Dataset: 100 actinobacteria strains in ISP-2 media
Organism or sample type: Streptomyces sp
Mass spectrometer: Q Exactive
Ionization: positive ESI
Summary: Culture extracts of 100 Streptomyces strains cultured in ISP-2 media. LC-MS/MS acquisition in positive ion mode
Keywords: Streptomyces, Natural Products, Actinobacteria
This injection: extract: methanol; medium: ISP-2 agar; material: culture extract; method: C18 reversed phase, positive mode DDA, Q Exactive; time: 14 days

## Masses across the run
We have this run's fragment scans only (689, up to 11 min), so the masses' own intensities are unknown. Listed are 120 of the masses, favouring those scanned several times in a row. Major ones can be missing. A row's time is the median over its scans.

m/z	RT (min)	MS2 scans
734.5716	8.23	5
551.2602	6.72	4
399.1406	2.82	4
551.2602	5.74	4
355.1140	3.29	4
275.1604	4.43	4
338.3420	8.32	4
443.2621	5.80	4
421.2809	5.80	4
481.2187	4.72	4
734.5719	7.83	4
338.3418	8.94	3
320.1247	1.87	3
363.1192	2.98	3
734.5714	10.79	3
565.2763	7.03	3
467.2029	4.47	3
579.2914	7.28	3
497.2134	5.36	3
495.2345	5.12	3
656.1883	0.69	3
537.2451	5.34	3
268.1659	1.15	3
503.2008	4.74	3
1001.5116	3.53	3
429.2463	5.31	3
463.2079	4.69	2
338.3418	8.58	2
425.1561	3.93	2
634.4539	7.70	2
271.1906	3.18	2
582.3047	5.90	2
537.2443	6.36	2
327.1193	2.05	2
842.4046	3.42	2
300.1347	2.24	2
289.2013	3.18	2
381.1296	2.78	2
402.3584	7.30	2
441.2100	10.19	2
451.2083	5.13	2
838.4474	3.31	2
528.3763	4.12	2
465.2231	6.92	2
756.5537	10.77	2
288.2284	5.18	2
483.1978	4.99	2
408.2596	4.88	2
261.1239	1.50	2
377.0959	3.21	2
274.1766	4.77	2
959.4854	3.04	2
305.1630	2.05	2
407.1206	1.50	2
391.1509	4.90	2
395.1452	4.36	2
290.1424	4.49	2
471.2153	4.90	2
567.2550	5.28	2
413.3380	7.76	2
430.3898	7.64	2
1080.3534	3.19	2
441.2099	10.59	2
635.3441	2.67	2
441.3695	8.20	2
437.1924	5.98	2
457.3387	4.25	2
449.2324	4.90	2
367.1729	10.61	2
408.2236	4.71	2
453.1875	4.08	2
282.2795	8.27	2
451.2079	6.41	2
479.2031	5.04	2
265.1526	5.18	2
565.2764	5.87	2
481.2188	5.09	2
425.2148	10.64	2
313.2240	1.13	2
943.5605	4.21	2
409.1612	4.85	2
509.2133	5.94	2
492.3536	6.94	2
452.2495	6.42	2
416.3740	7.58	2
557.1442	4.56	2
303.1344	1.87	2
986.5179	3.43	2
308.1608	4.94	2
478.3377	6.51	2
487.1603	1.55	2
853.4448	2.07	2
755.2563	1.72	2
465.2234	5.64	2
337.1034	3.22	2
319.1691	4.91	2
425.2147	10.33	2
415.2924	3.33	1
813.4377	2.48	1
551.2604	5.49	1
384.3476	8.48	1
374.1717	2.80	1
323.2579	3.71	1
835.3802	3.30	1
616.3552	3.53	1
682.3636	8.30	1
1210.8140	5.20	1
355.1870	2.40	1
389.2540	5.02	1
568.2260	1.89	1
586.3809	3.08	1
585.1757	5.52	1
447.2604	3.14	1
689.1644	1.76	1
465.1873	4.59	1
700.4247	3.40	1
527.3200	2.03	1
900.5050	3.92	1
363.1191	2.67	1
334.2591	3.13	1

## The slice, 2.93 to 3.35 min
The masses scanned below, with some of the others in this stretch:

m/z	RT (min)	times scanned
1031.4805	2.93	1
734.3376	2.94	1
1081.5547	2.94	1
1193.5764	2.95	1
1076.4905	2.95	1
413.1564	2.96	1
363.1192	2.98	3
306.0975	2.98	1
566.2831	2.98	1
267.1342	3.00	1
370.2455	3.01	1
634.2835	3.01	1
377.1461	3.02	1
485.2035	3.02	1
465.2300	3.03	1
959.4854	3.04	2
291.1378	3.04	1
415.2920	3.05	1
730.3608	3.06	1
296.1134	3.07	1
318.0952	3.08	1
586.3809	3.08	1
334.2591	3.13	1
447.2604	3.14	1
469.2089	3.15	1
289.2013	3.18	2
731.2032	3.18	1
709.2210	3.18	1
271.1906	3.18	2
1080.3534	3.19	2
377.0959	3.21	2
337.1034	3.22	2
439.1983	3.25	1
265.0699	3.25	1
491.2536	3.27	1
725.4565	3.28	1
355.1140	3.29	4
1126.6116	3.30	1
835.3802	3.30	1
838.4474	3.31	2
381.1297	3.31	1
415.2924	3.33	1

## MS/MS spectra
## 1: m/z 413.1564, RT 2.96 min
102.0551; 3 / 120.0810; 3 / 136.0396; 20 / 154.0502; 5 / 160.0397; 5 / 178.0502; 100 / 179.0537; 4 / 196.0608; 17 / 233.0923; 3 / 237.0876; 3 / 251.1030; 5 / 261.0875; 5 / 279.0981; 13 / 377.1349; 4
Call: Ranked ion formulas (unconfirmed): C18H25N2O9+, score 0.60; C19H29N2O4S2+, score 0.19. If right, neutral C18H24N2O9, [M+H]+. Under C18H25N2O9+: assigned ions: 377.1349 C18H21N2O7+, 279.0981 C13H15N2O5+, 261.0875 C13H13N2O4+, 251.1030 C12H15N2O4+, 196.0608 C9H10NO4+, 178.0502 C9H8NO3+, 160.0397 C9H6NO2+, 154.0502 C7H8NO3+, 136.0396 C7H6NO2+. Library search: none.

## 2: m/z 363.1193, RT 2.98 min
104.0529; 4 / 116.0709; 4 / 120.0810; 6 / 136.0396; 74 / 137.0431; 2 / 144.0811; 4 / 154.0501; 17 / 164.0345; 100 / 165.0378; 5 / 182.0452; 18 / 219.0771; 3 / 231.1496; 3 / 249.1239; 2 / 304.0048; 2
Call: Ranked ion formulas (unconfirmed): C17H19N2O7+, score 0.75. If right, neutral C17H18N2O7, [M+H]+. Under C17H19N2O7+: fragment formulas: 182.0452 C8H8NO4+, 164.0345 C8H6NO3+, 154.0501 C7H8NO3+, 136.0396 C7H6NO2+, 120.0810 C8H10N+. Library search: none.

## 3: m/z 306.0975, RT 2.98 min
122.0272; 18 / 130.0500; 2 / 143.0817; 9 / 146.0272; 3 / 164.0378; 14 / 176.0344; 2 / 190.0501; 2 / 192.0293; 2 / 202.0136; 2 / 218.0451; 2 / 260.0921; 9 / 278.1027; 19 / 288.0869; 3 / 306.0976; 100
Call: Tentative composition C15H16NO6+.

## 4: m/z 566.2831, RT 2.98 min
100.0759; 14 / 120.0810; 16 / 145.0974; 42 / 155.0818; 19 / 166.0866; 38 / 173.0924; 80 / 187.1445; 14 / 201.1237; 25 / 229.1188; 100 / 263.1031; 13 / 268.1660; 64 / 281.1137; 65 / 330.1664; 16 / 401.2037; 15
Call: Tentative composition C26H40N5O9+.
Peak assignments: 401.2037 C17H29N4O7+ | 330.1664 C14H24N3O6+ | 281.1137 C13H17N2O5+ | 268.1660 C13H22N3O3+ | 263.1031 C13H15N2O4+ | 229.1188 C10H17N2O4+ | 201.1237 C9H17N2O3+ | 187.1445 C9H19N2O2+ | 173.0924 C7H13N2O3+ | 166.0866 C9H12NO2+ | 155.0818 C7H11N2O2+ | 145.0974 C6H13N2O2+ | 120.0810 C8H10N+ | 100.0759 C5H10NO+

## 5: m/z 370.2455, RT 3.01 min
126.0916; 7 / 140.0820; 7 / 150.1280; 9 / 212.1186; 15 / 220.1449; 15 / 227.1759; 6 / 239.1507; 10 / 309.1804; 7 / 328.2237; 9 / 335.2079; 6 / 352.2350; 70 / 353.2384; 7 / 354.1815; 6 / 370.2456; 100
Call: Tentative composition C17H32N5O4+.
Peak assignments: 370.2456 precursor | 352.2350 C17H30N5O3+ (H2O lost) | 335.2079 C17H27N4O3+ (H2O + NH3 lost) | 328.2237 C16H30N3O4+ (CH2N2 lost) | 309.1804 C16H25N2O4+ (CH7N3 lost) | 239.1507 C11H19N4O2+ | 227.1759 C12H23N2O2+ | 220.1449 C12H18N3O+ | 150.1280 C10H16N+ | 140.0820 C6H10N3O+ | 126.0916 C7H12NO+

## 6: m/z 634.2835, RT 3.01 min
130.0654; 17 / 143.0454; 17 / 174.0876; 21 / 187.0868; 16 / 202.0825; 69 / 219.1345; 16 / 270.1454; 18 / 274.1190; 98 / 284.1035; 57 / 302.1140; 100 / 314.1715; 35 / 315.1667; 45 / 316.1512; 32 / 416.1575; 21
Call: Ion C28H40N7O10+, likely [M+H]+ of C28H39N7O10; structure open.
Peak assignments: 416.1575 C19H22N5O6+ | 284.1035 C15H14N3O3+ | 274.1190 C14H16N3O3+ | 187.0868 C11H11N2O+ | 174.0876 C6H12N3O3+ | 143.0454 C5H7N2O3+ | 130.0654 C9H8N+

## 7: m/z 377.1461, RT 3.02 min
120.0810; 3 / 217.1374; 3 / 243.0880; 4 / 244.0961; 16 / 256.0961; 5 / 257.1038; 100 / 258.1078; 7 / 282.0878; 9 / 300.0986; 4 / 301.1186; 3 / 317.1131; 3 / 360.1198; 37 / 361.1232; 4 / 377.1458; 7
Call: [M+H]+ of C17H20N4O6, probably Riboflavin, Cc1cc2nc3c(=O)[nH]c(=O)nc-3n(CC(O)C(O)C(O)CO)c2cc1C.
Candidates for C17H20N4O6 [M+H]+, with the chance of each: Riboflavin, Cc1cc2nc3c(=O)[nH]c(=O)nc-3n(CC(O)C(O)C(O)CO)c2cc1C (79%) | none of these (21%)
Peak assignments: 377.1458 precursor | 360.1198 C17H18N3O6+ (NH3 lost) | 282.0878 C15H12N3O3+ | 257.1038 C13H13N4O2+ from *Cn1c2nc(=O)[nH]c(=O)c-2nc2cc(C)c(C)cc21 | 256.0961 C15H14NO3+ | 244.0961 C14H14NO3+

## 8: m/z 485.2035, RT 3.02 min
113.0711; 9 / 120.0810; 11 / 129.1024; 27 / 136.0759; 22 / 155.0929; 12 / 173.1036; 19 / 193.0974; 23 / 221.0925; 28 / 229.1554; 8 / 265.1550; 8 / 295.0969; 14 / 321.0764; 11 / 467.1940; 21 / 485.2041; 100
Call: Ion C24H29N4O7+, likely [M+H]+ of C24H28N4O7; structure open.
Peak assignments: 485.2041 precursor | 467.1940 C24H27N4O6+ (H2O lost) | 321.0764 C19H13O5+ | 295.0969 C18H15O4+ | 265.1550 C14H21N2O3+ | 229.1554 C11H21N2O3+ | 221.0925 C11H13N2O3+ | 193.0974 C10H13N2O2+ | 173.1036 C6H13N4O2+ | 155.0929 C6H11N4O+ | 136.0759 C8H10NO+ | 129.1024 C6H13N2O+ | 120.0810 C8H10N+ | 113.0711 C5H9N2O+

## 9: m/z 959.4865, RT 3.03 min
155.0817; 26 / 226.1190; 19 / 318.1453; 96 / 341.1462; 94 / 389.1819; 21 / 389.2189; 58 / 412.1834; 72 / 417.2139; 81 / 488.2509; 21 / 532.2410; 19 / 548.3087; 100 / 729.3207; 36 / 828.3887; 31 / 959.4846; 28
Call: Small ions: 155.0817 C7H11N2O2+. No confident formula. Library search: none.

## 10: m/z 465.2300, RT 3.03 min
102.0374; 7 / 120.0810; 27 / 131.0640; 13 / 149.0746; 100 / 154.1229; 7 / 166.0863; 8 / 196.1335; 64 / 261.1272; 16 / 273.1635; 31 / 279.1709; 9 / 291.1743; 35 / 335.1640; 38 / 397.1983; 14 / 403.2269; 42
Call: Small ions: 154.1229 C9H16NO+, 120.0810 C8H10N+. Often a marker: 120.0810 (phenylalanine immonium); isomers are possible. No confident formula. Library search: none.

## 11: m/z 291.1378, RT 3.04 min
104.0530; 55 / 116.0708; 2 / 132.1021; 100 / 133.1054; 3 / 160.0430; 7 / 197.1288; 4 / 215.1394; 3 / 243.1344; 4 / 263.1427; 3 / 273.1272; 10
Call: Ion C12H23N2O4S+, likely [M+H]+ of C12H22N2O4S; structure open. Class: Carboxylic acids and derivatives.
Candidates for C12H22N2O4S [M+H]+, with the chance of each: CSCCC(NC=O)C(=O)NC(CC(C)C)C(=O)O (18%) | CCC(C)C(NC(=O)C(CCSC)NC=O)C(=O)O (in silico) (6%) | none of these (76%)
Peak assignments: 273.1272 C12H21N2O3S+ (H2O lost) | 243.1344 C11H19N2O4+ (CH4S lost) | 160.0430 C6H10NO2S+ | 132.1021 C6H14NO2+ | 104.0530 C4H10NS+

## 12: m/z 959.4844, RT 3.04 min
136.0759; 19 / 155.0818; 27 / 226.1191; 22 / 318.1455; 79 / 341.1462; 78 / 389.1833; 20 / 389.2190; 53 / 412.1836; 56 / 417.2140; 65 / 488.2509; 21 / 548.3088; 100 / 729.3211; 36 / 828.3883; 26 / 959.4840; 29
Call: Small ions: 136.0759 C8H10NO+. Often a marker: 136.0759 (tyrosine immonium); isomers are possible. No confident formula. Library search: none.

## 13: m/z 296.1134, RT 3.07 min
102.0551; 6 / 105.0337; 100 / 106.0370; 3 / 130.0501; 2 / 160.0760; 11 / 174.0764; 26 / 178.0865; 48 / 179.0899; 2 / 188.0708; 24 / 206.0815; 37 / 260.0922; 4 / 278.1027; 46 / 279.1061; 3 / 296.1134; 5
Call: Ion C14H18NO6+, likely [M+H]+ of C14H17NO6; structure open.
Peak assignments: 296.1134 precursor | 278.1027 C14H16NO5+ (H2O lost) | 206.0815 C11H12NO3+ (C3H6O3 lost) | 188.0708 C11H10NO2+ | 178.0865 C10H12NO2+ | 174.0764 C7H12NO4+ | 160.0760 C10H10NO+ | 105.0337 C7H5O+ | 102.0551 C4H8NO2+

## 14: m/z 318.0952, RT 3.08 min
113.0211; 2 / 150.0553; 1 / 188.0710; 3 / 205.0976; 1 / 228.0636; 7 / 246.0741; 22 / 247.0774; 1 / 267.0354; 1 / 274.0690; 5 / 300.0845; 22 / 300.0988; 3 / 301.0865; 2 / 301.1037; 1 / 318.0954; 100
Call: Elutes with scan 13, and together they fit one molecule, C14H17NO6, as [M+H]+ there and [M+Na]+ here. So this ion is probably C14H17NNaO6+.
Peak assignments: 318.0954 precursor | 300.0845 C14H15NNaO5+ (H2O lost) | 274.0690 C12H13NNaO5+ (C2H4O lost) | 246.0741 C11H13NNaO4+ (C3H4O2 lost) | 228.0636 C11H11NNaO3+ (C3H6O3 lost) | 188.0710 C11H10NO2+ | 150.0553 C8H8NO2+ | 113.0211 C3H6NaO3+

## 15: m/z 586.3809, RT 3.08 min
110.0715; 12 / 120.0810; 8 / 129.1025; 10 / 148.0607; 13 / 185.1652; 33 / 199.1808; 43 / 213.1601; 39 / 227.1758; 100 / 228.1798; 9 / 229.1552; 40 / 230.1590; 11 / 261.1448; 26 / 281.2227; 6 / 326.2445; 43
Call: Tentative composition C28H52N5O8+.
Peak assignments: 326.2445 C17H32N3O3+ | 281.2227 C16H29N2O2+ | 261.1448 C11H21N2O5+ | 229.1552 C11H21N2O3+ | 227.1758 C12H23N2O2+ | 213.1601 C11H21N2O2+ | 199.1808 C11H23N2O+ | 185.1652 C10H21N2O+ | 148.0607 C5H10NO4+ | 129.1025 C6H13N2O+ | 120.0810 C8H10N+ | 110.0715 C5H8N3+

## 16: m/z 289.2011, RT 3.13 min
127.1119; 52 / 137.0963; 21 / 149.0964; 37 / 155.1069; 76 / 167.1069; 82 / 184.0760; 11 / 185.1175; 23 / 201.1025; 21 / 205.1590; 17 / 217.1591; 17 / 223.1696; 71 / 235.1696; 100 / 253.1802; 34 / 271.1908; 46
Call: Ion C15H29O5+, likely [M+H]+ of C15H28O5; structure open.
Peak assignments: 271.1908 C15H27O4+ (H2O lost) | 253.1802 C15H25O3+ (2 H2O lost) | 235.1696 C15H23O2+ (3 H2O lost) | 223.1696 C14H23O2+ | 217.1591 C15H21O+ | 205.1590 C14H21O+ | 185.1175 C10H17O3+ | 155.1069 C9H15O2+ | 149.0964 C10H13O+ | 137.0963 C9H13O+ | 127.1119 C8H15O+

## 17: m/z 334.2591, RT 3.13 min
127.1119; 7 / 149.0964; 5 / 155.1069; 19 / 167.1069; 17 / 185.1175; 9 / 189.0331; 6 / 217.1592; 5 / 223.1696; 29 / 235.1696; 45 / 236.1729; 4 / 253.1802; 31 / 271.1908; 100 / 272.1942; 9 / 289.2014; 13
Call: Ion C17H36NO5+, likely [M+NH4]+ of C17H32O5; structure open.
Peak assignments: 289.2014 C15H29O5+ (C2H7N lost) | 271.1908 C15H27O4+ | 253.1802 C15H25O3+ | 235.1696 C15H23O2+ | 223.1696 C14H23O2+ | 217.1592 C15H21O+ | 167.1069 C10H15O2+ | 155.1069 C9H15O2+ | 149.0964 C10H13O+ | 127.1119 C8H15O+

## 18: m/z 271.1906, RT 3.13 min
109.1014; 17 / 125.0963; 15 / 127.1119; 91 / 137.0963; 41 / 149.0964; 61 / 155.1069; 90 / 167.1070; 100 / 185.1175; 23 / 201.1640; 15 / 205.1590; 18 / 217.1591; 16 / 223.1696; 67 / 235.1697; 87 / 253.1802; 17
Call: Elutes with scan 16, and the two masses fit one molecule, C15H28O5, as [M+H]+ there and [M+H-H2O]+ here. So this ion is probably C15H27O4+.
Peak assignments: 253.1802 C15H25O3+ (H2O lost) | 235.1697 C15H23O2+ (2 H2O lost) | 223.1696 C14H23O2+ (CH4O2 lost) | 217.1591 C15H21O+ (3 H2O lost) | 205.1590 C14H21O+ | 185.1175 C10H17O3+ (C5H10O lost) | 167.1070 C10H15O2+ | 155.1069 C9H15O2+ | 149.0964 C10H13O+ | 137.0963 C9H13O+ | 127.1119 C8H15O+ | 125.0963 C8H13O+ | 109.1014 C8H13+

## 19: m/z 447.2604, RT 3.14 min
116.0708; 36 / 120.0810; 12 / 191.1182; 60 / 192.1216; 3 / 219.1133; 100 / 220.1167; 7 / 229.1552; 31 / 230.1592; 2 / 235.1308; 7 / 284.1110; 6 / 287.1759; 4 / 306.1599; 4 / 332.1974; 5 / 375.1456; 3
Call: Ion C23H35N4O5+, likely [M+H]+ of C23H34N4O5; structure open.
Peak assignments: 332.1974 C18H26N3O3+ | 229.1552 C11H21N2O3+ | 219.1133 C12H15N2O2+ | 191.1182 C11H15N2O+ | 120.0810 C8H10N+ | 116.0708 C5H10NO2+

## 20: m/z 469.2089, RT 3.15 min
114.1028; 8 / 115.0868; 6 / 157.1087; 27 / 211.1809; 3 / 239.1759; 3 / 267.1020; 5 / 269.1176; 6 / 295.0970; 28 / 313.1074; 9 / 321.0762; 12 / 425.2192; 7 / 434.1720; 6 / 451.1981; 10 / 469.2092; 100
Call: Ion C24H29N4O6+, likely [M+H]+ of C24H28N4O6; structure open.
Peak assignments: 469.2092 precursor | 451.1981 C24H27N4O5+ (H2O lost) | 434.1720 C24H24N3O5+ (H2O + NH3 lost) | 425.2192 C23H29N4O4+ (CO2 lost) | 321.0762 C19H13O5+ | 313.1074 C18H17O5+ | 295.0970 C18H15O4+ | 269.1176 C17H17O3+ | 267.1020 C17H15O3+ | 239.1759 C13H23N2O2+ | 211.1809 C12H23N2O+ | 157.1087 C6H13N4O+ | 115.0868 C5H11N2O+ | 114.1028 C5H12N3+

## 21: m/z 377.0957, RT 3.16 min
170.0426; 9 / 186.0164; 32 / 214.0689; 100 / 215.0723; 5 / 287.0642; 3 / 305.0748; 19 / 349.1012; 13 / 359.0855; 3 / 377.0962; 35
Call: Ion C15H18N2NaO8+, likely [M+Na]+ of C15H18N2O8; structure open. Another ion of the same compound would help confirm this.
Peak assignments: 377.0962 precursor | 349.1012 C14H18N2NaO7+ (CO lost) | 305.0748 C12H14N2NaO6+ (C3H4O2 lost) | 214.0689 C7H13NNaO5+ | 186.0164 C8H5NNaO3+ | 170.0426 C5H9NNaO4+

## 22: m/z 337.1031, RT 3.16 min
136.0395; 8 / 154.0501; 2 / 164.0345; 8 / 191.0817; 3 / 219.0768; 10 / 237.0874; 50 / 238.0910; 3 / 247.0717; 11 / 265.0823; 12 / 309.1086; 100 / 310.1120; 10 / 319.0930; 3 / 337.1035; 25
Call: Tentative composition C15H17N2O7+.
Peak assignments: 337.1035 precursor | 309.1086 C14H17N2O6+ (CO lost) | 265.0823 C12H13N2O5+ (C3H4O2 lost) | 247.0717 C12H11N2O4+ (C3H6O3 lost) | 237.0874 C11H13N2O4+ | 219.0768 C11H11N2O3+ | 164.0345 C8H6NO3+ | 136.0395 C7H6NO2+

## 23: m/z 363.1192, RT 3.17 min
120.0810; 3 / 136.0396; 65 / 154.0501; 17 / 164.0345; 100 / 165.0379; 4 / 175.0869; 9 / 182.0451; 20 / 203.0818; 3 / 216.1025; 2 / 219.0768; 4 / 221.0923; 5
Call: Tentative composition C17H19N2O7+. Another ion of the same compound would help confirm this.
Peak assignments: 221.0923 C11H13N2O3+ | 219.0768 C11H11N2O3+ | 182.0451 C8H8NO4+ | 175.0869 C10H11N2O+ | 164.0345 C8H6NO3+ | 154.0501 C7H8NO3+ | 136.0396 C7H6NO2+

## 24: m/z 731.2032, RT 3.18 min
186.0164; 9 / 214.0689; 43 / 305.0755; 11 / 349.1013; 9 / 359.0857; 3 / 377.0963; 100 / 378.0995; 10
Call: Appears at about the same time as scan 21, and together they fit one molecule, C15H18N2O8, as [M+Na]+ there and [2M+Na]+ here. So this ion is probably C30H36N4NaO16+.
Peak assignments: 214.0689 C7H13NNaO5+ | 186.0164 C8H5NNaO3+

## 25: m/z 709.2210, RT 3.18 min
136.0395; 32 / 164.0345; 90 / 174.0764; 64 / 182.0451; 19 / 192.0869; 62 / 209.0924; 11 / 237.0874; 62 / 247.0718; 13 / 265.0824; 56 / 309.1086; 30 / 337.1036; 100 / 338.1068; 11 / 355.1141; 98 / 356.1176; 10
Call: Appears at about the same time as scan 21, and the two masses fit one molecule, C15H18N2O8, as [M+Na]+ there and [2M+H]+ here. The ion is then C30H37N4O16+.
Peak assignments: 355.1141 C15H19N2O8+ | 337.1036 C15H17N2O7+ | 309.1086 C14H17N2O6+ | 265.0824 C12H13N2O5+ | 247.0718 C12H11N2O4+ | 237.0874 C11H13N2O4+ | 209.0924 C10H13N2O3+ | 192.0869 C7H14NO5+ | 182.0451 C8H8NO4+ | 174.0764 C7H12NO4+ | 164.0345 C8H6NO3+ | 136.0395 C7H6NO2+

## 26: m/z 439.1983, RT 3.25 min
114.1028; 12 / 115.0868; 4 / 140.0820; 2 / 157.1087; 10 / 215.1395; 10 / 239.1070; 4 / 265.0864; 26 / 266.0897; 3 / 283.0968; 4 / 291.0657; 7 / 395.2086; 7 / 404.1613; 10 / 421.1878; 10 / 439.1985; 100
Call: Ion C23H27N4O5+, likely [M+H]+ of C23H26N4O5; structure open.
Candidates for C23H26N4O5 [M+H]+, with the chance of each: NC(N)=NCCCCNC(=O)C=Cc1ccc2c(c1)C(C(=O)O)C(c1ccc(O)cc1)O2 (9%) | NC(N)=NCCCCNC(=O)C1c2cc(C=CC(=O)O)ccc2OC1c1ccc(O)cc1 (9%) | N=C(N)NCCCCNC(=O)C1C(=Cc2ccc(O)cc2)C(=O)OC1c1ccc(O)cc1 (in silico) (3%) | none of these (79%)
Peak assignments: 439.1985 precursor | 421.1878 C23H25N4O4+ (H2O lost) | 404.1613 C23H22N3O4+ (H2O + NH3 lost) | 395.2086 C22H27N4O3+ (CO2 lost) | 291.0657 C18H11O4+ | 283.0968 C17H15O4+ | 265.0864 C17H13O3+ | 239.1070 C16H15O2+ | 215.1395 C10H19N2O3+ | 157.1087 C6H13N4O+ | 140.0820 C6H10N3O+ | 115.0868 C5H11N2O+ | 114.1028 C5H12N3+

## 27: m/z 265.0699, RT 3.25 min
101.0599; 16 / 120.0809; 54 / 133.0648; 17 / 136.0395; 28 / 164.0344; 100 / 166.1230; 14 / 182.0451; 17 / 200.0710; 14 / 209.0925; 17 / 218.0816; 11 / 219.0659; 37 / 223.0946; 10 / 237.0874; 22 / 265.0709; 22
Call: Small ions: 101.0599 C5H9O2+. No confident formula. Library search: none.

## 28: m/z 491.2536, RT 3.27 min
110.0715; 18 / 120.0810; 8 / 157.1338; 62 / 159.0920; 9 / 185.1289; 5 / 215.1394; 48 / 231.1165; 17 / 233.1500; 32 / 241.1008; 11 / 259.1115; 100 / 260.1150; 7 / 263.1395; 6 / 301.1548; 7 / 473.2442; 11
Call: Tentative composition C21H39N4O7S+.
Peak assignments: 473.2442 C21H37N4O6S+ (H2O lost) | 301.1548 C9H25N4O5S+ | 263.1395 C14H19N2O3+ | 233.1500 C10H21N2O4+ | 215.1394 C10H19N2O3+ | 185.1289 C9H17N2O2+ | 159.0920 C10H11N2+ | 157.1338 C8H17N2O+ | 120.0810 C8H10N+ | 110.0715 C5H8N3+

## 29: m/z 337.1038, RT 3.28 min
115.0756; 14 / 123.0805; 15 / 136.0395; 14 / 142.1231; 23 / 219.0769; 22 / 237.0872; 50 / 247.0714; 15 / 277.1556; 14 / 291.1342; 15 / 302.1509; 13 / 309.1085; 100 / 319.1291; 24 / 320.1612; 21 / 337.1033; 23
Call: Tentative composition C15H17N2O7+. Another ion of the same compound would help confirm this.
Peak assignments: 337.1033 precursor | 309.1085 C14H17N2O6+ (CO lost) | 247.0714 C12H11N2O4+ (C3H6O3 lost) | 237.0872 C11H13N2O4+ | 219.0769 C11H11N2O3+ | 136.0395 C7H6NO2+ | 123.0805 C8H11O+ | 115.0756 C6H11O2+

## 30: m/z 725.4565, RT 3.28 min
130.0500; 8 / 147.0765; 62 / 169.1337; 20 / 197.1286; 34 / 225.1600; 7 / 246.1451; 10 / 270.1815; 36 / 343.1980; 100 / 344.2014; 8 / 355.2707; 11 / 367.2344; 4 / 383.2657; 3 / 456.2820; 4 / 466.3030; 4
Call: Small ions: 169.1337 C9H17N2O+, 147.0765 C5H11N2O3+, 130.0500 C5H8NO3+. No confident formula. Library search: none.

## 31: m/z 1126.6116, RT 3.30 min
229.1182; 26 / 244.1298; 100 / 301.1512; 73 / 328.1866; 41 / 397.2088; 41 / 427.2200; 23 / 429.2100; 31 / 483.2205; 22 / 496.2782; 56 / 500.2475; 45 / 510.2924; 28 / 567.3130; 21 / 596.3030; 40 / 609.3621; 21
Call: No confident formula. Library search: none.

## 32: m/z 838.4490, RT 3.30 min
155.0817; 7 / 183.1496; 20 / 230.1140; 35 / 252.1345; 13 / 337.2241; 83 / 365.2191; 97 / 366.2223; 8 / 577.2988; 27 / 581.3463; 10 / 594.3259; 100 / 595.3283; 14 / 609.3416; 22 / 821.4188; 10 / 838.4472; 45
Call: Tentatively CCC(C)C(NC(=O)C1CCCN1C(=O)CNC(=O)C1CCCN1C(=O)C(Cc1ccccc1)NC(=O)C1CCCN1)C(=O)N1CCCC1C(=O)NC(CC(N)=O)C(=O)O or a related isomer (C41H59N9O10, [M+H]+). Class: Peptidomimetics.
Peak assignments: 838.4472 precursor | 821.4188 C41H57N8O10+ (NH3 lost) | 337.2241 C17H29N4O3+ | 252.1345 C12H18N3O3+ | 183.1496 C10H19N2O+ | 155.0817 C7H11N2O2+

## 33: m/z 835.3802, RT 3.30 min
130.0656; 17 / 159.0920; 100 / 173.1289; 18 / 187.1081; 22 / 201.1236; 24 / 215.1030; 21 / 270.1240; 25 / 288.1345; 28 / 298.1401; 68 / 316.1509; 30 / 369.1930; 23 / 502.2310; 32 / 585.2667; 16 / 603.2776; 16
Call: Small ions: 159.0920 C10H11N2+, 130.0656 C9H8N+. Often a marker: 159.0920 (tryptophan immonium), 130.0656 (indole methylene); isomers are possible. No confident formula. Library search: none.

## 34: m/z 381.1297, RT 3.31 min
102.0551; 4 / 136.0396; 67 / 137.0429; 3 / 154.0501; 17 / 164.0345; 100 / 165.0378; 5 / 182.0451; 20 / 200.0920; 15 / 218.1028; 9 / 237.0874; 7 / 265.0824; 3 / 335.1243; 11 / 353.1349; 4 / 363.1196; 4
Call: Ion C17H21N2O8+, likely [M+H]+ of C17H20N2O8; structure open. Class: Benzene and substituted derivatives.
Candidates for C17H20N2O8 [M+H]+, with the chance of each: CC1OC(=O)C(NC(=O)c2cccc(NC=O)c2O)C(C)OC(=O)CC1O (in silico) (11%) | none of these (89%)
Peak assignments: 335.1243 C16H19N2O6+ (CH2O2 lost) | 237.0874 C11H13N2O4+ | 218.1028 C9H16NO5+ | 200.0920 C9H14NO4+ | 182.0451 C8H8NO4+ | 164.0345 C8H6NO3+ | 154.0501 C7H8NO3+ | 136.0396 C7H6NO2+ | 102.0551 C4H8NO2+

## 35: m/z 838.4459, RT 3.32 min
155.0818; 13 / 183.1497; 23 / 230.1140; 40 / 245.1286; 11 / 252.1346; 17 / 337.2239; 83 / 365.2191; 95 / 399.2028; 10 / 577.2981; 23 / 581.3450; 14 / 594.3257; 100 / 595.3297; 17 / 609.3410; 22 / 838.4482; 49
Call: Tentatively CCC(C)C(NC(=O)C1CCCN1C(=O)CNC(=O)C1CCCN1C(=O)C(Cc1ccccc1)NC(=O)C1CCCN1)C(=O)N1CCCC1C(=O)NC(CC(N)=O)C(=O)O or a related isomer (C41H59N9O10, [M+H]+).
Peak assignments: 838.4482 precursor | 252.1346 C12H18N3O3+ | 245.1286 C14H17N2O2+ | 183.1497 C10H19N2O+ | 155.0818 C7H11N2O2+

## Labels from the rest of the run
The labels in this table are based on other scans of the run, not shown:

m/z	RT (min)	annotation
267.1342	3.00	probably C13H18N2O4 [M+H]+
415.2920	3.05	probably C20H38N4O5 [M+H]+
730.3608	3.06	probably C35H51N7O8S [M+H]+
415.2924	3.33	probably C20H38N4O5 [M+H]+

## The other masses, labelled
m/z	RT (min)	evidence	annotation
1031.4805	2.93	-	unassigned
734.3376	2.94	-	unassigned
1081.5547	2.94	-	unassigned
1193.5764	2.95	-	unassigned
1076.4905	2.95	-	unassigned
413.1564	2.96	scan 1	unassigned
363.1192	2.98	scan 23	tentatively C17H19N2O7+
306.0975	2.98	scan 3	tentatively C15H16NO6+
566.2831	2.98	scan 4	tentatively C26H40N5O9+
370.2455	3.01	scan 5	tentatively C17H32N5O4+
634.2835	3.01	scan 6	probably C28H39N7O10 [M+H]+
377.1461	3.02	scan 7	likely Riboflavin, C17H20N4O6 [M+H]+
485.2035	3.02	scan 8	probably C24H28N4O7 [M+H]+
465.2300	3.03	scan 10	unassigned
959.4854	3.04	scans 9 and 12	unassigned
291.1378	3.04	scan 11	probably C12H22N2O4S [M+H]+
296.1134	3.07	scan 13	probably C14H17NO6 [M+H]+
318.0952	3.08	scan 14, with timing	probably [M+Na]+ of the molecule that gives 296.1134 (C14H17NO6)
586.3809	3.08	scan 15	tentatively C28H52N5O8+
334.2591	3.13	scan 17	probably C17H32O5 [M+NH4]+
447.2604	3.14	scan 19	probably C23H34N4O5 [M+H]+
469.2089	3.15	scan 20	probably C24H28N4O6 [M+H]+
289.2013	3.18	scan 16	probably C15H28O5 [M+H]+
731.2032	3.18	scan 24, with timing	probably [2M+Na]+ of the molecule that gives 377.0959 (C15H18N2O8)
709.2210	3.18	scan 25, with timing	probably [2M+H]+ of the molecule that gives 377.0959 (C15H18N2O8)
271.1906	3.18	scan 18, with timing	probably [M+H-H2O]+ of the molecule that gives 289.2013 (C15H28O5)
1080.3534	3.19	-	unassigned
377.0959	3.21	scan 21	probably C15H18N2O8 [M+Na]+
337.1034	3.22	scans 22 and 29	tentatively C15H17N2O7+
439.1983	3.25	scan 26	probably C23H26N4O5 [M+H]+
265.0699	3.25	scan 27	unassigned
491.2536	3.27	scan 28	tentatively C21H39N4O7S+
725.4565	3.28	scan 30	unassigned
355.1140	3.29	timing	probably [M+H]+ of the molecule that gives 377.0959 (C15H18N2O8)
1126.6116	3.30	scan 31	unassigned
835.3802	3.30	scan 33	unassigned
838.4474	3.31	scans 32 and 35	tentatively CCC(C)C(NC(=O)C1CCCN1C(=O)CNC(=O)C1CCCN1C(=O)C(Cc1ccccc1)NC(=O)C1CCCN1)C(=O)N1CCCC1C(=O)NC(CC(N)=O)C(=O)O or an isomer, C41H59N9O10 [M+H]+
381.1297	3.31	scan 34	probably C17H20N2O8 [M+H]+

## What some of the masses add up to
- At 3.07 min, 2 masses probably come from one molecule, C14H17NO6: 296.1134 [M+H]+ and 318.0952 [M+Na]+.
- At 3.18 min, 2 masses probably come from one molecule, C15H28O5: 289.2013 [M+H]+ and 271.1906 [M+H-H2O]+.
- At 3.21 min, 4 masses probably come from one molecule, C15H18N2O8: 377.0959 [M+Na]+, 355.1140 [M+H]+, 709.2210 [2M+H]+ and 731.2032 [2M+Na]+.